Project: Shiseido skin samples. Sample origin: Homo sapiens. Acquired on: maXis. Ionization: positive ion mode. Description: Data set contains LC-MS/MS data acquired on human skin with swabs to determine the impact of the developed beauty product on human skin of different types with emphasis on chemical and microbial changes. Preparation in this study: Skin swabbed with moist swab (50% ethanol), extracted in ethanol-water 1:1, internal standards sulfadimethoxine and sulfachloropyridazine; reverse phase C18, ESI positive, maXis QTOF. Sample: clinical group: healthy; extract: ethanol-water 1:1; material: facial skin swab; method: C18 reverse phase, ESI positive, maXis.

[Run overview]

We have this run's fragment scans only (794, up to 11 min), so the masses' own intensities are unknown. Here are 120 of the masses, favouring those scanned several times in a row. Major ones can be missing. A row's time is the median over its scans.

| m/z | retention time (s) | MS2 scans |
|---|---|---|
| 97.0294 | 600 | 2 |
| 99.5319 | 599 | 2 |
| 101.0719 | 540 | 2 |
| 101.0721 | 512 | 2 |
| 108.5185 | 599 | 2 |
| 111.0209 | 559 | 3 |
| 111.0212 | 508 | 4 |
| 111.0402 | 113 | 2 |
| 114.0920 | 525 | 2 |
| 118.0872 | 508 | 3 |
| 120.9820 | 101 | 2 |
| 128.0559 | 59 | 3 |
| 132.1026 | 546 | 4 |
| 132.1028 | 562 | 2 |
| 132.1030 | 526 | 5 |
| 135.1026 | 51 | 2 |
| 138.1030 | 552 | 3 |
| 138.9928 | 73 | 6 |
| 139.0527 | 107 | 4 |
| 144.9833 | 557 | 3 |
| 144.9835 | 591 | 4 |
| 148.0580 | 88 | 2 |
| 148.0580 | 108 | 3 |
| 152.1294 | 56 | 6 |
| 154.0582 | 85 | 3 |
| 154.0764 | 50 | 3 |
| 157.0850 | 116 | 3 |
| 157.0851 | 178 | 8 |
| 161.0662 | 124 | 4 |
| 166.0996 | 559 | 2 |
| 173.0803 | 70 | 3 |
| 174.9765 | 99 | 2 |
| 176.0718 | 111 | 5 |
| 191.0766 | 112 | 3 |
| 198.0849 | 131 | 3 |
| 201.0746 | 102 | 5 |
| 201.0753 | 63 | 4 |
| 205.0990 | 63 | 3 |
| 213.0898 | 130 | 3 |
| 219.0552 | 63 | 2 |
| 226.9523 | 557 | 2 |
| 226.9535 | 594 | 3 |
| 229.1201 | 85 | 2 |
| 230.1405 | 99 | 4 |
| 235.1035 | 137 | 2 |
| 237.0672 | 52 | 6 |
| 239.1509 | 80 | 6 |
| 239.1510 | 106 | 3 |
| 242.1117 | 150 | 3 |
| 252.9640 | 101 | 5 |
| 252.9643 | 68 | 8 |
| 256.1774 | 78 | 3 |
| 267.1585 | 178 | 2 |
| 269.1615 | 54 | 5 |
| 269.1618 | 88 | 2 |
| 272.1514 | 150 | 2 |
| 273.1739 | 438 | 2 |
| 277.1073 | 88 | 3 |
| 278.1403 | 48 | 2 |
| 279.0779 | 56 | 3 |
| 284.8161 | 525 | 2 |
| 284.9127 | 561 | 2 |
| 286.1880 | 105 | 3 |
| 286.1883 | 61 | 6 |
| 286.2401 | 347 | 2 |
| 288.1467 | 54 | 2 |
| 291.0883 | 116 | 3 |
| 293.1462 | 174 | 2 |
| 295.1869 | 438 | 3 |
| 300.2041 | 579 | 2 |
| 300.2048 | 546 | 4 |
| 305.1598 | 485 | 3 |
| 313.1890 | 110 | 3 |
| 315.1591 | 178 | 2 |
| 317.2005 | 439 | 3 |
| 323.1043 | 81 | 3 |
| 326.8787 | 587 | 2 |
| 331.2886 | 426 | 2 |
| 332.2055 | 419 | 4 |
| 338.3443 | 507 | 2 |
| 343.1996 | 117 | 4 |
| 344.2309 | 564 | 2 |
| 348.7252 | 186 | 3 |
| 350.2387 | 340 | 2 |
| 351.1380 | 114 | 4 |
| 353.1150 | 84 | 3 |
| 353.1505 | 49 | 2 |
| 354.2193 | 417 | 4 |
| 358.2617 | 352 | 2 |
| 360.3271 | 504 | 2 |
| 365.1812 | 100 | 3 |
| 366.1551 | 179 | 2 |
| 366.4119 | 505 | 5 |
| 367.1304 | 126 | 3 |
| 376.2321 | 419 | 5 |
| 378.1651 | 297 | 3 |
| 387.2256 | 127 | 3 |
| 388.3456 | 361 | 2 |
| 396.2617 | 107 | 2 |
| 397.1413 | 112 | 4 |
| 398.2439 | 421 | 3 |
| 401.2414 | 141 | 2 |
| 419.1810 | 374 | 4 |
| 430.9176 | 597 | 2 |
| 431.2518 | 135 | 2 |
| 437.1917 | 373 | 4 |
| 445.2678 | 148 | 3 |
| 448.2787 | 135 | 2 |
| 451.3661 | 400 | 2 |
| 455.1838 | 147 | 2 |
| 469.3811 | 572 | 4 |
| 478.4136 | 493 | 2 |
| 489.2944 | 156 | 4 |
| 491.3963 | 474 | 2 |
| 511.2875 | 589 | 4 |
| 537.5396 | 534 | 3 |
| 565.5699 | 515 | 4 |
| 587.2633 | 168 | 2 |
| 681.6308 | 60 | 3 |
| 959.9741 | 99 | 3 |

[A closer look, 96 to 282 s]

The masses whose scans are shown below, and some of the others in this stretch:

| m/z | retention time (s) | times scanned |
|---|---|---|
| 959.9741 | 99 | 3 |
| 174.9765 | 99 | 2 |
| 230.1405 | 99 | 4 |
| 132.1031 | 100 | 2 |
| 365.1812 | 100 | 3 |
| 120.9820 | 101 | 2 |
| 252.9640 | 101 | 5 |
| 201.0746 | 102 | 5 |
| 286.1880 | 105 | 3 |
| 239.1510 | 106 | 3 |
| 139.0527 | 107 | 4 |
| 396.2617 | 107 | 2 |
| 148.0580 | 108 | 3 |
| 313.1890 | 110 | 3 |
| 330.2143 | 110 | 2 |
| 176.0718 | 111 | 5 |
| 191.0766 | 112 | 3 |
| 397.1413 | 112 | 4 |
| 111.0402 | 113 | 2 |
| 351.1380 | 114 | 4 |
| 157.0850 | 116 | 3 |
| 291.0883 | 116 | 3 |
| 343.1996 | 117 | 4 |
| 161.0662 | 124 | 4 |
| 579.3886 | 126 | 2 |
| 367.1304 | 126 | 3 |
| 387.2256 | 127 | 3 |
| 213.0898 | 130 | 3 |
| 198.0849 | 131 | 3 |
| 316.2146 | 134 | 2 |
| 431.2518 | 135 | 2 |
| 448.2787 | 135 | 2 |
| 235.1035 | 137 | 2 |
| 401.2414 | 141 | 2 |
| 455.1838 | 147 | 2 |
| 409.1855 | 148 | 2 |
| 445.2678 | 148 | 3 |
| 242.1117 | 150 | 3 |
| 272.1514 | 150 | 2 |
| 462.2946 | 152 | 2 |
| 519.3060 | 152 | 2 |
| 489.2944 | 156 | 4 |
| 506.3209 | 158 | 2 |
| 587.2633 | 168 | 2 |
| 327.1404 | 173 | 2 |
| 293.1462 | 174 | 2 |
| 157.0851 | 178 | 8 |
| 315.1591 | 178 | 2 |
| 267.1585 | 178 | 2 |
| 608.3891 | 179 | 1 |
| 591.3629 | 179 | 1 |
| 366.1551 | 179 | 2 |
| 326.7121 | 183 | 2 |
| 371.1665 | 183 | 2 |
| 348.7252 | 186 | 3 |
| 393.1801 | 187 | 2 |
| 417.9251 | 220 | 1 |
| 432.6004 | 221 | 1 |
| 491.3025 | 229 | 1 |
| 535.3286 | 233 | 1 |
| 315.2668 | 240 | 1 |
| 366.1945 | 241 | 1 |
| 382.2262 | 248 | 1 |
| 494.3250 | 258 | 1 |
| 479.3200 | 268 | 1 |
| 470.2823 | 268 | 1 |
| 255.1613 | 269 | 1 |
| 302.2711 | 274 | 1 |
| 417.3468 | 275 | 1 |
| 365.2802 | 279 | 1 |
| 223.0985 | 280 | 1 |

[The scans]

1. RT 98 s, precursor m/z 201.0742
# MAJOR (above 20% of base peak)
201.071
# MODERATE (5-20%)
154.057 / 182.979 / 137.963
Reads as inorganic or metal-containing ion. This scan alone may not settle the call.

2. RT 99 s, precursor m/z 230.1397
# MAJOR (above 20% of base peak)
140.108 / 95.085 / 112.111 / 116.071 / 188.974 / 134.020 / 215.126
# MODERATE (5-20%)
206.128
Candidate ion formulas, none certain: C11H20NO4+ 0.60. Assuming C11H20NO4+: fragment formulas: 140.108 C8H14NO+, 116.071 C5H10NO2+, 112.111 C7H14N+, 95.085 C7H11+. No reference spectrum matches.

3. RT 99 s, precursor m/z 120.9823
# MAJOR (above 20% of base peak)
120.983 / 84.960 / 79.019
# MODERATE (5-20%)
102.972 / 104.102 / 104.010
Reads as inorganic or metal-containing ion.

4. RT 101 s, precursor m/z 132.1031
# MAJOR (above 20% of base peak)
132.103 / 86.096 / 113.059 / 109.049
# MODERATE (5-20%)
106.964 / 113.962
C6H14NO2+; most likely C6H13NO2 as [M+H]+. No structure assigned.

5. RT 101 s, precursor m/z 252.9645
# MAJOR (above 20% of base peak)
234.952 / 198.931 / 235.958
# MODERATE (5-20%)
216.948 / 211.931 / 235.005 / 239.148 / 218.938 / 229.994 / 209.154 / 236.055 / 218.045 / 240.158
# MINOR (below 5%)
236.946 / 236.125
Reads as inorganic or metal-containing ion.

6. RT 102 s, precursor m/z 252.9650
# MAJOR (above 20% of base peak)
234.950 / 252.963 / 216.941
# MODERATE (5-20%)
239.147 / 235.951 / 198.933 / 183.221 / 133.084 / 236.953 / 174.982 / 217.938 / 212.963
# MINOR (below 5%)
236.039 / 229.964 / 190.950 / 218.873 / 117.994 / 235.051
Reads as inorganic or metal-containing ion.

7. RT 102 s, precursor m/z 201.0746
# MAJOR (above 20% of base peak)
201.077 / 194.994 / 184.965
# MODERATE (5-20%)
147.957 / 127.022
Reads as inorganic or metal-containing ion. This scan alone may not settle the call.

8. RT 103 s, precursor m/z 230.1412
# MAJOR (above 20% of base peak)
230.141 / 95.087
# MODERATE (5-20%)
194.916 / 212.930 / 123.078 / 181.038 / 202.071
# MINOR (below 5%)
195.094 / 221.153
Ion formula probably C11H20NO4+. This scan alone may not settle the call.

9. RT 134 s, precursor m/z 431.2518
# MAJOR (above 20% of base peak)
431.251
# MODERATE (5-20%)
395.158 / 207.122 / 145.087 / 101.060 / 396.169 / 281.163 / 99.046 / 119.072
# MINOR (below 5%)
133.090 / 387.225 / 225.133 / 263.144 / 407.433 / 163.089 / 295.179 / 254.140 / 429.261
No formula scored well. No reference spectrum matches.

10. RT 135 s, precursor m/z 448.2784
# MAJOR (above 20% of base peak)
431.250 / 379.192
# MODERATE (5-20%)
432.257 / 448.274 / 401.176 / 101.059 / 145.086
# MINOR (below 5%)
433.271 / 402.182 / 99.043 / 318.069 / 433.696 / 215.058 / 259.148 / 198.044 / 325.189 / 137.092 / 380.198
Neutral losses: NH3 to 431.250. Candidate ion formulas, none certain: C24H38N3O5+ 0.19; C22H39N3NaO5+ 0.11. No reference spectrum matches.

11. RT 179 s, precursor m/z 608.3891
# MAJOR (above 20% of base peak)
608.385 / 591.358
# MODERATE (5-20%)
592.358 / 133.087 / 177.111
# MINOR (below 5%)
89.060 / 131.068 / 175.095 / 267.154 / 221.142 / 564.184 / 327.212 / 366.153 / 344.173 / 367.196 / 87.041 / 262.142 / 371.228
Ion formula C26H58NO14+; adduct and structure open. Class: Organooxygen compounds.
Peak assignments: 608.385: C26H58NO14+ precursor | 592.358: C25H54NO14+ (loss of CH4) | 591.358: C26H55O14+ (loss of NH3) | 371.228: C16H35O9+ | 327.212: C25H27+ | 262.142: C15H20NO3+ | 177.111: C8H17O4+ | 175.095: C8H15O4+ | 133.087: C6H13O3+ | 89.060: C4H9O2+

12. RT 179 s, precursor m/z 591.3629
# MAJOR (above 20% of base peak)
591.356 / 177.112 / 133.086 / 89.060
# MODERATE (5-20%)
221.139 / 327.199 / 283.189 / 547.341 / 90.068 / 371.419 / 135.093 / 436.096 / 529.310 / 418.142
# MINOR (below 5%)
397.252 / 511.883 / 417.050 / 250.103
[M+H]+ of C26H54O14, probably HO-PEG13-OH, OCCOCCOCCOCCOCCOCCOCCOCCOCCOCCOCCOCCOCCO. Class: Organooxygen compounds.
Peak assignments: 591.356: C26H55O14+ precursor | 327.199: C14H31O8+ from *OCCOCCOCCOCCOCCOCCOCCO | 283.189: C16H27O4+ | 221.139: C10H21O5+ from *CCOCCOCCOCCOCCO | 177.112: C8H17O4+ from *CCOCCOCCOCCO | 133.086: C6H13O3+ from *CCOCCOCCO | 89.060: C4H9O2+ from *CCOCCO
Structure candidates for C26H54O14 [M+H]+, most likely first: HO-PEG13-OH, OCCOCCOCCOCCOCCOCCOCCOCCOCCOCCOCCOCCOCCO 0.83 | something else 0.17

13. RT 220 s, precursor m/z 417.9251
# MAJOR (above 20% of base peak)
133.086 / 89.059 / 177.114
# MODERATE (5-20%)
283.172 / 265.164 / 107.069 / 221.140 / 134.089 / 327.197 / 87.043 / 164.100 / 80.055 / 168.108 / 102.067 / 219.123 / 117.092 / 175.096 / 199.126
Low-mass fragments fit 107.069 C4H11O3+, 89.059 C4H9O2+, 87.043 C4H7O2+. Commonly read as 89.059 (polyethylene glycol unit), though other structures fit. No formula scored well. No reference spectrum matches.

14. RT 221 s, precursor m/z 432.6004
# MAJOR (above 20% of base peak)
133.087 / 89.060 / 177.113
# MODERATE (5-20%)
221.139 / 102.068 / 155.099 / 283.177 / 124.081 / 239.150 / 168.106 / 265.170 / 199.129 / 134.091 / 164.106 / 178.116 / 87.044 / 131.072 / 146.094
Low-mass fragments fit 89.060 C4H9O2+, 87.044 C4H7O2+. Commonly read as 89.060 (polyethylene glycol unit), though other structures fit. No formula scored well. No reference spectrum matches.

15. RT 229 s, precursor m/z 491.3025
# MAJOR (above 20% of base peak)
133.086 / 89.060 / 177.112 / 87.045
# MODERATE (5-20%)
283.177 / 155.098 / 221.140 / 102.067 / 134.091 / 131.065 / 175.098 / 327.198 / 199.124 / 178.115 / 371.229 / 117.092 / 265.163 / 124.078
Low-mass fragments fit 124.078 C7H10NO+, 89.060 C4H9O2+, 87.045 C4H7O2+. Commonly read as 89.060 (polyethylene glycol unit), though other structures fit. No formula scored well. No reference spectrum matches.

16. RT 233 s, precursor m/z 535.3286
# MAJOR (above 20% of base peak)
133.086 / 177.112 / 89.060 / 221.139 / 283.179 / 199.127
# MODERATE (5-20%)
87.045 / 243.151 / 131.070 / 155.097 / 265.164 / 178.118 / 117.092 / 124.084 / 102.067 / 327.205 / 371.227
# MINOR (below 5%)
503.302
Low-mass fragments fit 89.060 C4H9O2+, 87.045 C4H7O2+. Commonly read as 89.060 (polyethylene glycol unit), though other structures fit. No formula scored well. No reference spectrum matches.

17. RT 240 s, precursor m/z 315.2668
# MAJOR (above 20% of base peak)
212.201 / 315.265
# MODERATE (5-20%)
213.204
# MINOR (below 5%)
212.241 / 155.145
Tentatively 2-[3-(decanoylamino)propyl-dimethylazaniumyl]acetate, CCCCCCCCCC(=O)NCCC[N+](C)(C)CC(=O)[O-] (C17H34N2O3, [M+H]+).
Peak assignments: 315.265: C17H35N2O3+ precursor | 212.201: C13H26NO+ (loss of C4H9NO2)
Structure candidates for C17H34N2O3 [M+H]+, most likely first: 2-[3-(decanoylamino)propyl-dimethylazaniumyl]acetate, CCCCCCCCCC(=O)NCCC[N+](C)(C)CC(=O)[O-] 0.54 | something else 0.46

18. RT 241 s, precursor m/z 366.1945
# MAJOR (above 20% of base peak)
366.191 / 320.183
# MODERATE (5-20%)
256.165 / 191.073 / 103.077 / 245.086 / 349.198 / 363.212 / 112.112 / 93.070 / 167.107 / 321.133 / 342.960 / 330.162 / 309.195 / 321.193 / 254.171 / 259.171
Low-mass fragments fit 112.112 C7H14N+, 103.077 C5H11O2+. No formula scored well. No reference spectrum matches.

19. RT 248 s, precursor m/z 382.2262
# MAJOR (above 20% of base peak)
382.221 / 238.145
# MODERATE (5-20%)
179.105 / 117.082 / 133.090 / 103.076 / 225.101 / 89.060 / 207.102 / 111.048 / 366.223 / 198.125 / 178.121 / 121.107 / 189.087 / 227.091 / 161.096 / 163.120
Ion formula probably C20H32NO6+. This scan alone may not settle the call.
Peak assignments: 382.221: C20H32NO6+ precursor | 238.145: C13H20NO3+ (loss of C7H12O3) | 227.091: C11H15O5+ (loss of C9H17NO) | 207.102: C12H15O3+ (loss of C8H17NO3) | 179.105: C11H15O2+ | 178.121: C11H16NO+ | 161.096: C11H13O+ | 103.076: C5H11O2+ | 89.060: C4H9O2+

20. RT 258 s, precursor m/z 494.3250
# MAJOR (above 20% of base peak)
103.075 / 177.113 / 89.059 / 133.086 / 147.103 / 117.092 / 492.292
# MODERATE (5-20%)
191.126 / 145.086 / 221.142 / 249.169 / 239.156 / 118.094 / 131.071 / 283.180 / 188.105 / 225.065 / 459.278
Low-mass fragments fit 89.059 C4H9O2+. Commonly read as 89.059 (polyethylene glycol unit), though other structures fit. Candidate ion formulas, none certain: C24H49NO7P+ 0.27. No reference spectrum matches.

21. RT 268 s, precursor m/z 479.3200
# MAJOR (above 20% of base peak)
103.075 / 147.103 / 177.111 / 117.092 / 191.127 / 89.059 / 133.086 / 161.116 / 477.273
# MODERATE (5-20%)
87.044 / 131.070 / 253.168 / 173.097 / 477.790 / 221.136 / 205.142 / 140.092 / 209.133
Low-mass fragments fit 89.059 C4H9O2+, 87.044 C4H7O2+. Commonly read as 89.059 (polyethylene glycol unit), though other structures fit. Candidate ion formulas, none certain: C24H47O9+ 0.47. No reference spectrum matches.

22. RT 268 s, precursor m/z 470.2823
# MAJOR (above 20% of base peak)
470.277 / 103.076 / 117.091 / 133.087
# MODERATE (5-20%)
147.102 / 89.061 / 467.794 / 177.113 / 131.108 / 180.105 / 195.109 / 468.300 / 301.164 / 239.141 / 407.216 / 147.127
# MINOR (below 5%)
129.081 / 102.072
Low-mass fragments fit 131.108 C7H15O2+, 89.061 C4H9O2+. Commonly read as 89.061 (polyethylene glycol unit), though other structures fit. No formula scored well. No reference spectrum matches.

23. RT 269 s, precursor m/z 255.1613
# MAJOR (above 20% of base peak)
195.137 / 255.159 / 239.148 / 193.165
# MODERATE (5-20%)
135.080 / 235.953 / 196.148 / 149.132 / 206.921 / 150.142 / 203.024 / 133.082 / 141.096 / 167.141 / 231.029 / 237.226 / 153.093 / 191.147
C14H23O4+; most likely C14H22O4 as [M+H]+. No structure assigned. This scan alone may not settle the call.
Peak assignments: 255.159: C14H23O4+ precursor | 195.137: C12H19O2+ (loss of C2H4O2) | 149.132: C11H17+ (loss of C3H6O4) | 135.080: C9H11O+ (loss of C5H12O3)

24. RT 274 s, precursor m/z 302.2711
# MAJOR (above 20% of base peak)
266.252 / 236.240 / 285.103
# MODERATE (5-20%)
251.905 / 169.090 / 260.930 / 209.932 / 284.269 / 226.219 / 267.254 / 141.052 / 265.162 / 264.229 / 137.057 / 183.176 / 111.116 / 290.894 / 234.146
Ion formula probably C17H36NO3+. This scan alone may not settle the call.

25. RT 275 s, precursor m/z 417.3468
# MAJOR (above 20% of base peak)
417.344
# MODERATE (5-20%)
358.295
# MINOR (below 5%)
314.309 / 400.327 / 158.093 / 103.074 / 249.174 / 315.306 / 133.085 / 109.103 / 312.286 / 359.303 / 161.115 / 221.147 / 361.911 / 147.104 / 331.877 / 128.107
Candidate ion formulas, none certain: C26H45N2O2+ 0.20. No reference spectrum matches.

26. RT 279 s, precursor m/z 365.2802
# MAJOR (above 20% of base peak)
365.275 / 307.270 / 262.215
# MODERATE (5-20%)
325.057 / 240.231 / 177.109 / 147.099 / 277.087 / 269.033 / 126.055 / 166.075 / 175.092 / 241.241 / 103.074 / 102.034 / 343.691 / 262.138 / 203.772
Ion formula probably C19H38N2NaO3+. This scan alone may not settle the call.

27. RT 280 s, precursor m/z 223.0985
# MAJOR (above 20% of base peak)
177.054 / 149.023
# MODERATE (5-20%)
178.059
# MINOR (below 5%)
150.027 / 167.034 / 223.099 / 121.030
[M+H]+ of C12H14O4, probably Diethyl phthalate, CCOC(=O)c1ccccc1C(=O)OCC. This scan alone may not settle the call.
Peak assignments: 223.099: C12H15O4+ precursor | 177.054: C10H9O3+ (loss of C2H6O) | 149.023: C8H5O3+ (loss of C4H10O)
Structure candidates for C12H14O4 [M+H]+, most likely first: Diethyl phthalate, CCOC(=O)c1ccccc1C(=O)OCC 0.84 | something else 0.16

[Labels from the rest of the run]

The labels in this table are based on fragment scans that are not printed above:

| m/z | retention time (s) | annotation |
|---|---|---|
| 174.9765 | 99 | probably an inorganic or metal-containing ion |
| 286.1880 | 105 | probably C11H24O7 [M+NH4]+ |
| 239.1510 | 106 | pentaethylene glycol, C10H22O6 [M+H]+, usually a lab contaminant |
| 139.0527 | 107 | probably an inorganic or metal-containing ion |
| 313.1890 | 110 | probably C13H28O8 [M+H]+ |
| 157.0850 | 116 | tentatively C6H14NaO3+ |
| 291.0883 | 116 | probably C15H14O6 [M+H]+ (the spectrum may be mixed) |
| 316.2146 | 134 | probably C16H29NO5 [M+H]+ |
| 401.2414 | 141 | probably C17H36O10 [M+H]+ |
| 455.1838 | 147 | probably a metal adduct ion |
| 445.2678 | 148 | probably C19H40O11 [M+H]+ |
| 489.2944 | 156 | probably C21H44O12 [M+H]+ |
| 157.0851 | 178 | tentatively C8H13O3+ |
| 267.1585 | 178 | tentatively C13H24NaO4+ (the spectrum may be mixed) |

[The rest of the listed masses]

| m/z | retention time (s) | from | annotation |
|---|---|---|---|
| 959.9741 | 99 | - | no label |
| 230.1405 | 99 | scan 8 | tentatively C11H20NO4+ |
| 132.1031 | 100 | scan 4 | probably C6H13NO2 [M+H]+ |
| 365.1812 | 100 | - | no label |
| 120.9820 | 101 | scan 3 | probably an inorganic or metal-containing ion |
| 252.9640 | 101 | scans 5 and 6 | probably an inorganic or metal-containing ion |
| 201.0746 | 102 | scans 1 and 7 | probably an inorganic or metal-containing ion |
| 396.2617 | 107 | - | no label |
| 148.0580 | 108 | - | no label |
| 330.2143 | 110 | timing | probably [M+NH4]+ of the molecule that gives 313.1890 (C13H28O8) |
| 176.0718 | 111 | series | probably a PEG-type polymer or detergent, one of a series 44.026 Da apart in neutral mass |
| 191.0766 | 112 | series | probably a PEG-type polymer or detergent, one of a series 44.026 Da apart in neutral mass |
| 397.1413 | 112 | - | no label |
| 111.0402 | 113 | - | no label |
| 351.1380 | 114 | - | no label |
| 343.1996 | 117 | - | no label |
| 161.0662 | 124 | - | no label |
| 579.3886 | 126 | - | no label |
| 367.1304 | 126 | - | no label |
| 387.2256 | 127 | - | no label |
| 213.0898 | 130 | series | probably a PEG-type polymer or detergent, one of a series 44.026 Da apart in neutral mass |
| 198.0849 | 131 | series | probably a PEG-type polymer or detergent, one of a series 44.026 Da apart in neutral mass |
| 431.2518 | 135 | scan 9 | no label |
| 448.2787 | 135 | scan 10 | no label |
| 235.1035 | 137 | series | probably a PEG-type polymer or detergent, one of a series 44.026 Da apart in neutral mass |
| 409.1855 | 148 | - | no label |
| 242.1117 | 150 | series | probably a PEG-type polymer or detergent, one of a series 44.026 Da apart in neutral mass |
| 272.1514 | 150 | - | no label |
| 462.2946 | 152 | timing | probably [M+NH4]+ of the molecule that gives 445.2678 (C19H40O11) |
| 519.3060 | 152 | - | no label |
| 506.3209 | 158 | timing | probably [M+NH4]+ of the molecule that gives 489.2944 (C21H44O12) |
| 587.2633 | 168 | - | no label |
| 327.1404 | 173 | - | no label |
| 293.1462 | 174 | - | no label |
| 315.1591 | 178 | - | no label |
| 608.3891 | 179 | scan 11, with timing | probably [M+NH4]+ of the molecule that gives 591.3629 (likely HO-PEG13-OH), usually a lab contaminant |
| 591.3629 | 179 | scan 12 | likely HO-PEG13-OH, C26H54O14 [M+H]+, usually a lab contaminant |
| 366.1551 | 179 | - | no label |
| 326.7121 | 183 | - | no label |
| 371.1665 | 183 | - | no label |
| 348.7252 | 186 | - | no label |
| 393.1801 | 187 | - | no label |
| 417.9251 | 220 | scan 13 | no label |
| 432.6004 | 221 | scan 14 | no label |
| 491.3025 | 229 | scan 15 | no label |
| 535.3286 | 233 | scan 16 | no label |
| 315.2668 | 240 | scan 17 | tentatively 2-[3-(decanoylamino)propyl-dimethylazaniumyl]acetate, C17H34N2O3 [M+H]+, usually a lab contaminant |
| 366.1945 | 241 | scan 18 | no label |
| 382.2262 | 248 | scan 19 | tentatively C20H32NO6+ |
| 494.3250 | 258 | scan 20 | no label |
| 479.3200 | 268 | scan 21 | no label |
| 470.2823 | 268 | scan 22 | no label |
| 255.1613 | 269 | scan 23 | probably C14H22O4 [M+H]+ |
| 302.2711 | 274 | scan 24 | tentatively C17H36NO3+ |
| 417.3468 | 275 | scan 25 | no label |
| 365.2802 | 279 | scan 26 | tentatively C19H38N2NaO3+ |
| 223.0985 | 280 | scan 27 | likely Diethyl phthalate, C12H14O4 [M+H]+, usually a lab contaminant |

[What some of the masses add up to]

- At 110 s, 2 masses probably come from one molecule, C13H28O8: 313.1890 [M+H]+ and 330.2143 [M+NH4]+.
- At 148 s, 2 masses probably come from one molecule, C19H40O11: 445.2678 [M+H]+ and 462.2946 [M+NH4]+.
- At 156 s, 2 masses probably come from one molecule, C21H44O12: 489.2944 [M+H]+ and 506.3209 [M+NH4]+.
- At 179 s, 2 masses probably come from one molecule, likely HO-PEG13-OH (C26H54O14), usually a lab contaminant: 591.3629 [M+H]+ and 608.3891 [M+NH4]+.